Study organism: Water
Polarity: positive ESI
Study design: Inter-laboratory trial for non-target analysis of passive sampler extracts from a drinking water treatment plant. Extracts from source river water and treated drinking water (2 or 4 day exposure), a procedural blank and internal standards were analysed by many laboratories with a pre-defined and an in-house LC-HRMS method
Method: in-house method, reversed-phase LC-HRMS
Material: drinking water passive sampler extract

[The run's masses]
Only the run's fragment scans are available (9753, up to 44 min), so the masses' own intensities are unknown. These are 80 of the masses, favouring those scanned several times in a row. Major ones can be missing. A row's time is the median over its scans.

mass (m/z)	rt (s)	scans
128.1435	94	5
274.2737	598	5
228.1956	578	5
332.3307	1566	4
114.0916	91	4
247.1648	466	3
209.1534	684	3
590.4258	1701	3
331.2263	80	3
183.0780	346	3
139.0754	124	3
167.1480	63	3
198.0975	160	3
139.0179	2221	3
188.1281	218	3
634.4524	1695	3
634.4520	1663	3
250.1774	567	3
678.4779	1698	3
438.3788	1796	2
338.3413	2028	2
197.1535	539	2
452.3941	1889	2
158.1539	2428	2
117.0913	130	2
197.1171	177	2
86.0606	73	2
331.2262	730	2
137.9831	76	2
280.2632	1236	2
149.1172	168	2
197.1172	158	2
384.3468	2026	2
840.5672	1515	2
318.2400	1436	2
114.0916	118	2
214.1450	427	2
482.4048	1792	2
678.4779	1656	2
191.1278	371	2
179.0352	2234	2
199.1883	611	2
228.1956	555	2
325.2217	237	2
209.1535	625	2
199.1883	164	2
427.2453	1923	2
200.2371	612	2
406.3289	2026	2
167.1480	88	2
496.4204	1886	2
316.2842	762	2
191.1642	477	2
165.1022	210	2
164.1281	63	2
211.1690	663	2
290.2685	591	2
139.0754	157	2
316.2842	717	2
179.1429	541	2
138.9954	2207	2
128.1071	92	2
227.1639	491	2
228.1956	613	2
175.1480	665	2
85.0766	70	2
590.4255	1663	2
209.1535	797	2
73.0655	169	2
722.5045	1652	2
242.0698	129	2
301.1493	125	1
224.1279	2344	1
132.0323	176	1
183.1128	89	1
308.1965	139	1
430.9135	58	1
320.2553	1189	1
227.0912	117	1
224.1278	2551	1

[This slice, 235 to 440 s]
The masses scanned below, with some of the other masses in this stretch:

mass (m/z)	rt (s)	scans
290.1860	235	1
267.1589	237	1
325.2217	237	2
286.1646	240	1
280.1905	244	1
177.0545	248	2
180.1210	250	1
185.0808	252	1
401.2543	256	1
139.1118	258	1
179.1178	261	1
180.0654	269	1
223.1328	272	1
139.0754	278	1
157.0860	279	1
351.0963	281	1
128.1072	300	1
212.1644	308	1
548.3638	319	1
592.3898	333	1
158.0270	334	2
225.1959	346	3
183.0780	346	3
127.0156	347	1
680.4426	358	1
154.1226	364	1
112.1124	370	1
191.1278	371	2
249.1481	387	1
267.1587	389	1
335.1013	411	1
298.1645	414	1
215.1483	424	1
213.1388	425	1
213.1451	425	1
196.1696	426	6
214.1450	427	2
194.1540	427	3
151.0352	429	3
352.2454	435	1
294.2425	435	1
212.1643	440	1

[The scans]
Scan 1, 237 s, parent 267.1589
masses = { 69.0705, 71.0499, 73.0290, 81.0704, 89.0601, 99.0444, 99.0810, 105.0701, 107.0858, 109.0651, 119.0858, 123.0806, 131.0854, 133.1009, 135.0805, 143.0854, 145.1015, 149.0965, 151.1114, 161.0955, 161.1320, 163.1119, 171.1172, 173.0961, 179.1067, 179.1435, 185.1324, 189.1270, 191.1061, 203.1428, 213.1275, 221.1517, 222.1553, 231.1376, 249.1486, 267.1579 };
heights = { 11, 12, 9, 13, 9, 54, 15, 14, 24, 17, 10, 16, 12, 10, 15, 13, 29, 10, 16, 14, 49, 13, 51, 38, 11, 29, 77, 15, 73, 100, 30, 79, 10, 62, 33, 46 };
Likely formula C15H22O4 ([M+H]+, ion C15H23O4+).
Assigned peaks:
  267.1579 precursor
  249.1486 C15H21O3+ (loss of H2O)
  231.1376 C15H19O2+ (loss of 2 H2O)
  213.1275 C15H17O+ (loss of 3 H2O)
  203.1428 C14H19O+ (loss of CH2O2 + H2O)
  191.1061 C12H15O2+ (loss of C3H8O2)
  189.1270 C13H17O+ (loss of C2H6O3)
  185.1324 C14H17+
  179.1435 C12H19O+ (loss of C3H4O3)
  179.1067 C11H15O2+ (loss of C4H8O2)
  173.0961 C12H13O+
  171.1172 C13H15+
  163.1119 C11H15O+
  161.1320 C12H17+
  161.0955 C11H13O+
  151.1114 C10H15O+
  149.0965 C10H13O+
  145.1015 C11H13+
  143.0854 C11H11+
  135.0805 C9H11O+
  133.1009 C10H13+
  131.0854 C10H11+
  123.0806 C8H11O+
  119.0858 C9H11+
  109.0651 C7H9O+
  107.0858 C8H11+
  105.0701 C8H9+
  99.0810 C6H11O+
  99.0444 C5H7O2+
  81.0704 C6H9+
  73.0290 C3H5O2+
  71.0499 C4H7O+
  69.0705 C5H9+

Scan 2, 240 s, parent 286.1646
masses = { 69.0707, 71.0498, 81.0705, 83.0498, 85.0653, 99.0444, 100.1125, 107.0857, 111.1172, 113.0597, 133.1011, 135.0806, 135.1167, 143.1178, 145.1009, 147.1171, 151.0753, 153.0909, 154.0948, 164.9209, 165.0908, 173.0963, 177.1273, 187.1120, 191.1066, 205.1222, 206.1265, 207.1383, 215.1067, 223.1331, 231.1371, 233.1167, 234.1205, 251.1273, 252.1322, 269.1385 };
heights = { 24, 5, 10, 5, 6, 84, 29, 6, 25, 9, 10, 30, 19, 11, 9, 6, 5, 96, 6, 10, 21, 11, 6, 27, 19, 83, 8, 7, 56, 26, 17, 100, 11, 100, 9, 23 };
Composition C14H24NO5+; not identified further.
Assigned peaks:
  269.1385 C14H21O5+ (loss of NH3)
  251.1273 C14H19O4+ (loss of H2O + NH3)
  233.1167 C14H17O3+ (loss of 2 H2O + NH3)
  223.1331 C13H19O3+ (loss of CH5NO2)
  215.1067 C14H15O2+
  207.1383 C13H19O2+ (loss of CH5NO3)
  205.1222 C13H17O2+
  191.1066 C12H15O2+
  187.1120 C13H15O+
  177.1273 C12H17O+
  173.0963 C12H13O+
  165.0908 C10H13O2+
  153.0909 C9H13O2+
  151.0753 C9H11O2+
  147.1171 C11H15+
  145.1009 C11H13+
  135.1167 C10H15+
  135.0806 C9H11O+
  133.1011 C10H13+
  113.0597 C6H9O2+
  111.1172 C8H15+
  107.0857 C8H11+
  99.0444 C5H7O2+
  85.0653 C5H9O+
  83.0498 C5H7O+
  81.0705 C6H9+
  71.0498 C4H7O+
  69.0707 C5H9+

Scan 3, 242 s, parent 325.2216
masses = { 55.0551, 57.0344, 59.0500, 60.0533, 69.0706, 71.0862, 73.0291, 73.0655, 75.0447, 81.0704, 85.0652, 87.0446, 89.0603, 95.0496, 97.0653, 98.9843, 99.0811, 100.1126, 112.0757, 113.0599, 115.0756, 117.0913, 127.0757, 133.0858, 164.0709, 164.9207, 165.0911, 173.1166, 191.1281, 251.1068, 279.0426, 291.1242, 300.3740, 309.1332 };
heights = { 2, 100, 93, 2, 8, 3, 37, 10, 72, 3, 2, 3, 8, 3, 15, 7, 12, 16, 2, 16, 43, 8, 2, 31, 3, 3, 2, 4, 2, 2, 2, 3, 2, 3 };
Likely formula C15H32O7 ([M+H]+, ion C15H33O7+).
Assigned peaks:
  133.0858 C6H13O3+
  117.0913 C6H13O2+
  115.0756 C6H11O2+
  113.0599 C6H9O2+
  99.0811 C6H11O+
  97.0653 C6H9O+
  89.0603 C4H9O2+
  75.0447 C3H7O2+
  73.0655 C4H9O+
  73.0291 C3H5O2+
  69.0706 C5H9+
  59.0500 C3H7O+
  57.0344 C3H5O+
Chance of each structure for C15H32O7 [M+H]+:
  CC(O)COCC(COCC(C)OCC(C)O)OCC(C)O: 0.12
  CC(O)COC(C)COCC(O)COC(C)COC(C)CO: 0.05
  none of these: 0.83

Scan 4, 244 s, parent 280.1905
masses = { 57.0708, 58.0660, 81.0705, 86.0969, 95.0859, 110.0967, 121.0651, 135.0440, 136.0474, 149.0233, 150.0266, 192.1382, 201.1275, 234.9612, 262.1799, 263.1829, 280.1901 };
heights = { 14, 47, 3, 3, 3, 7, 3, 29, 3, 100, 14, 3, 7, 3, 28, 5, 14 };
Composition C16H26NO3+; not identified further.
Assigned peaks:
  280.1901 precursor
  262.1799 C16H24NO2+ (loss of H2O)
  201.1275 C14H17O+
  149.0233 C8H5O3+
  135.0440 C8H7O2+
  110.0967 C7H12N+
  58.0660 C3H8N+
  57.0708 C4H9+
Chance of each structure for C16H25NO3 [M+H]+:
  Tramadol N-Oxide, COc1cccc(C2(O)CCCCC2C[N+](C)(C)[O-])c1: 0.16
  none of these: 0.84

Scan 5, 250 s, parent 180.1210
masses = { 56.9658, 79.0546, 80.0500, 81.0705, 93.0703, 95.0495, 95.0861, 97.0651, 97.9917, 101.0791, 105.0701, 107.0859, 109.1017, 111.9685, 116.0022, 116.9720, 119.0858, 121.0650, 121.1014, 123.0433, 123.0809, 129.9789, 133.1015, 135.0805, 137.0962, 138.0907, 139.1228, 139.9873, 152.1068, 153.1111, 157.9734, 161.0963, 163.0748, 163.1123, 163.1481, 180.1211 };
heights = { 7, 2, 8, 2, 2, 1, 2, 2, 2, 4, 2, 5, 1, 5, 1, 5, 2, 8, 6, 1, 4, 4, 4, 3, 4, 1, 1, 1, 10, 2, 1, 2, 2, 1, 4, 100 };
Tentative composition C10H15N2O+. What was isolated is the M+1 isotope of that ion.

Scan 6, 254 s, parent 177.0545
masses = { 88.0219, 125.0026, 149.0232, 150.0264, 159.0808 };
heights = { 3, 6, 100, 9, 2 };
Monoethyl phthalate, CCOC(=O)c1ccccc1C(=O)O or a close isomer (C10H10O4, [M+H-H2O]+).
Assigned peaks:
  149.0232 C8H5O3+ (loss of C2H4)
Chance of each structure for C10H10O4 [M+H-H2O]+:
  Monoethyl phthalate, CCOC(=O)c1ccccc1C(=O)O: 0.46
  none of these: 0.54

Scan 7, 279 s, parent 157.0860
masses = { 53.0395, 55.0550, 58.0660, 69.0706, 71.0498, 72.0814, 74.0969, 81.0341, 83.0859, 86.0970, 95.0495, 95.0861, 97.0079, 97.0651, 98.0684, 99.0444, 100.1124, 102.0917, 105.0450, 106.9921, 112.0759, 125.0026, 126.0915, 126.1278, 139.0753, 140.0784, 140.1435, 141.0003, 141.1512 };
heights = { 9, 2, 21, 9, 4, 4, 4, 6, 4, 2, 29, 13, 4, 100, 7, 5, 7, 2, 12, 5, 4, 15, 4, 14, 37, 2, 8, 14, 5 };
Likely formula C8H12O3 ([M+H]+, ion C8H13O3+).
Assigned peaks:
  139.0753 C8H11O2+ (loss of H2O)
  99.0444 C5H7O2+ (loss of C3H6O)
  97.0651 C6H9O+ (loss of C2H4O2)
  95.0861 C7H11+ (loss of CH2O3)
  95.0495 C6H7O+ (loss of C2H6O2)
  83.0859 C6H11+ (loss of C2H2O3)
  81.0341 C5H5O+ (loss of C3H8O2)
  71.0498 C4H7O+ (loss of C4H6O2)
  69.0706 C5H9+ (loss of C3H4O3)
  53.0395 C4H5+
Chance of each structure for C8H12O3 [M+H]+:
  6-(2-oxopropyl)oxan-2-one, CC(=O)CC1CCCC(=O)O1: 0.10
  none of these: 0.90

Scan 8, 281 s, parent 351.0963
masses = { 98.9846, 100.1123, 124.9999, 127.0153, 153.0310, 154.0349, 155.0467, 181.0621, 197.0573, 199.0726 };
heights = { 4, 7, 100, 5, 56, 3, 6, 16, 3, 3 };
Small ions: 100.1123 C6H14N+. Formula: undetermined. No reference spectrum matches.

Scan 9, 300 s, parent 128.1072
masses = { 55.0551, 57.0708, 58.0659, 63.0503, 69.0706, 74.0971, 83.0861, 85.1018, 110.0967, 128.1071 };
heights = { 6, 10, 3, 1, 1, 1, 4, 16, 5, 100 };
Composition C7H14NO+; not identified further.
Assigned peaks:
  128.1071 precursor
  110.0967 C7H12N+ (loss of H2O)
  85.1018 C6H13+ (loss of HNCO)
  83.0861 C6H11+ (loss of CH3NO)
  74.0971 C4H12N+ (loss of C3H2O)
  69.0706 C5H9+ (loss of C2H5NO)
  58.0659 C3H8N+ (loss of C4H6O)
  57.0708 C4H9+ (loss of C3H5NO)
  55.0551 C4H7+ (loss of C3H7NO)

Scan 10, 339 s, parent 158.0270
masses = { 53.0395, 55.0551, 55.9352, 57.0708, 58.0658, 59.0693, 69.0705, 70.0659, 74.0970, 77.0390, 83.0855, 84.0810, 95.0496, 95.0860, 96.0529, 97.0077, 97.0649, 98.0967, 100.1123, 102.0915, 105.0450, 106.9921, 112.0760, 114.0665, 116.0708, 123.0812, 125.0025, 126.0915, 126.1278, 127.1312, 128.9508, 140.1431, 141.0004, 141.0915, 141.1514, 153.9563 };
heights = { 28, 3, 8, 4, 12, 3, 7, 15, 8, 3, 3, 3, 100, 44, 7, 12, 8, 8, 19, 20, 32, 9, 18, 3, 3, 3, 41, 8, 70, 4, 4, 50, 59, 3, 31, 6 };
[M+H]+ of C6H7NO2S; probably Benzenesulfonamide, NS(=O)(=O)c1ccccc1 or a near isomer.

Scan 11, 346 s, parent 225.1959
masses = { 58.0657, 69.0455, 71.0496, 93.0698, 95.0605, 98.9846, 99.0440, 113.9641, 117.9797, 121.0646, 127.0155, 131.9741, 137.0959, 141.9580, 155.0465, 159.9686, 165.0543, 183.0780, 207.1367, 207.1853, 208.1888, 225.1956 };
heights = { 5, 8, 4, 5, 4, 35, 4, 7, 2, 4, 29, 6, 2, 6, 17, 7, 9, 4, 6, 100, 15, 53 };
Likely formula C13H24N2O ([M+H]+, ion C13H25N2O+).
Assigned peaks:
  225.1956 precursor
  207.1853 C13H23N2+ (loss of H2O)
  121.0646 C8H9O+
  93.0698 C7H9+
  69.0455 C3H5N2+
  58.0657 C3H8N+

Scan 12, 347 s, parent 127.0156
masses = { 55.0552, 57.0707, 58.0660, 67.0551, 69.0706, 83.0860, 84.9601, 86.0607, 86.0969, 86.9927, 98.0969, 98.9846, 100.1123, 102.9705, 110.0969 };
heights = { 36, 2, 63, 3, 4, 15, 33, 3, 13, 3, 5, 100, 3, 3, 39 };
Mass differences fit C2H4 to 98.9846. Formula: undetermined. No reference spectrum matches.

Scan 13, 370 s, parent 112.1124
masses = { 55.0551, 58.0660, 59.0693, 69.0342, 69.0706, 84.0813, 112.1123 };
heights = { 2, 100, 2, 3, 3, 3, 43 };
Tentative composition C7H14N+. This spectrum alone may not be enough to confirm it.
Assigned peaks:
  112.1123 precursor
  58.0660 C3H8N+ (loss of C4H6)
Chance of each structure for C7H14N [M]+:
  1,1-dimethyl-3,6-dihydro-2H-pyridin-1-ium, C[N+]1(C)CC=CCC1: 0.18
  none of these: 0.82

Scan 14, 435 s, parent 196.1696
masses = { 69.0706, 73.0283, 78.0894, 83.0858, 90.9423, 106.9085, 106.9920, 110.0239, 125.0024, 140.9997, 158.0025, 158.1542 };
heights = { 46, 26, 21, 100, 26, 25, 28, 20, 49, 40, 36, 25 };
Composition C12H22NO+; not identified further. This scan alone may not settle the call. Much of the strong signal is not assigned to this ion.

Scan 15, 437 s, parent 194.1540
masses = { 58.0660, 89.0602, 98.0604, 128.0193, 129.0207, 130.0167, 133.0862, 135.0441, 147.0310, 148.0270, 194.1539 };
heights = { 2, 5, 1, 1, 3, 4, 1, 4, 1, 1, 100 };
Tentative composition C12H20NO+. This spectrum alone may not be enough to confirm it.

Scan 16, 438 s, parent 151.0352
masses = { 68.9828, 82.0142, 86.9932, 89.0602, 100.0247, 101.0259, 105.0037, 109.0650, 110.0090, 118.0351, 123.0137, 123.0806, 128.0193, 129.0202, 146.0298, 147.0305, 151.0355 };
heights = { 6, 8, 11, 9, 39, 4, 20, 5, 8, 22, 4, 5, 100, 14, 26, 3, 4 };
Likely magnesium adduct ion: MgC5H7N2O2+.

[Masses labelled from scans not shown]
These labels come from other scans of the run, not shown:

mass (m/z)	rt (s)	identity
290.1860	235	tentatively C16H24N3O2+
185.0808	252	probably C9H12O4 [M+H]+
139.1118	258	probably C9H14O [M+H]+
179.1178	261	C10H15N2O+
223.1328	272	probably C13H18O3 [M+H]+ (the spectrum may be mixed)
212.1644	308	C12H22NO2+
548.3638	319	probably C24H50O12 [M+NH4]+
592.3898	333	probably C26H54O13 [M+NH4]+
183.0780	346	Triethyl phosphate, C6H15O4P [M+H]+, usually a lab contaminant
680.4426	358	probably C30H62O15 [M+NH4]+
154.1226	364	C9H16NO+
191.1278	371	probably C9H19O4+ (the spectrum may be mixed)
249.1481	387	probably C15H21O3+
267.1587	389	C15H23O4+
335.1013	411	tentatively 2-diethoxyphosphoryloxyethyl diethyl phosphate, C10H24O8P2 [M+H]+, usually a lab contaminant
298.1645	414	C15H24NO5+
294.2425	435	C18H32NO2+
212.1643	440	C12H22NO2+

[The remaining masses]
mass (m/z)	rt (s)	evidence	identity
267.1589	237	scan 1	probably C15H22O4 [M+H]+
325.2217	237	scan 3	probably C15H32O7 [M+H]+
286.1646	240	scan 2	C14H24NO5+
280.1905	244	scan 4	C16H26NO3+
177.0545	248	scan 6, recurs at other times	Monoethyl phthalate or an isomer, C10H10O4 [M+H-H2O]+, usually a lab contaminant (perhaps background, or a peak's tail)
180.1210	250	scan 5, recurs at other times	perhaps an isotope peak of C10H15N2O+ (perhaps background, or a peak's tail)
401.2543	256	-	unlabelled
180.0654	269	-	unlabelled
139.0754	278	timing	probably [M+H-H2O]+ of the molecule that gives 157.0860 (C8H12O3)
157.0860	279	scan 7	probably C8H12O3 [M+H]+
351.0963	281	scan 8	unlabelled
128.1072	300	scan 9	C7H14NO+
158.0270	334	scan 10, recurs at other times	likely Benzenesulfonamide or an isomer, C6H7NO2S [M+H]+ (perhaps background, or a peak's tail)
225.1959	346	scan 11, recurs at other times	probably C13H24N2O [M+H]+ (perhaps background, or a peak's tail)
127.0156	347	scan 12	unlabelled
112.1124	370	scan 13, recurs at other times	tentatively C7H14N+ (perhaps background, or a peak's tail)
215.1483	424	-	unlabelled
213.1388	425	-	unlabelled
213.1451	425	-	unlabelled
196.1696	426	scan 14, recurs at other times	probably C12H22NO+ (the spectrum may be mixed) (perhaps background, or a peak's tail)
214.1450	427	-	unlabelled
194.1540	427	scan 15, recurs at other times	tentatively C12H20NO+ (perhaps background, or a peak's tail)
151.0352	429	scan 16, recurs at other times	probably a magnesium adduct ion (perhaps background, or a peak's tail)
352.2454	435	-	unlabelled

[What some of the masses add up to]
- At 279 s, 2 masses probably come from one molecule, C8H12O3: 157.0860 [M+H]+ and 139.0754 [M+H-H2O]+.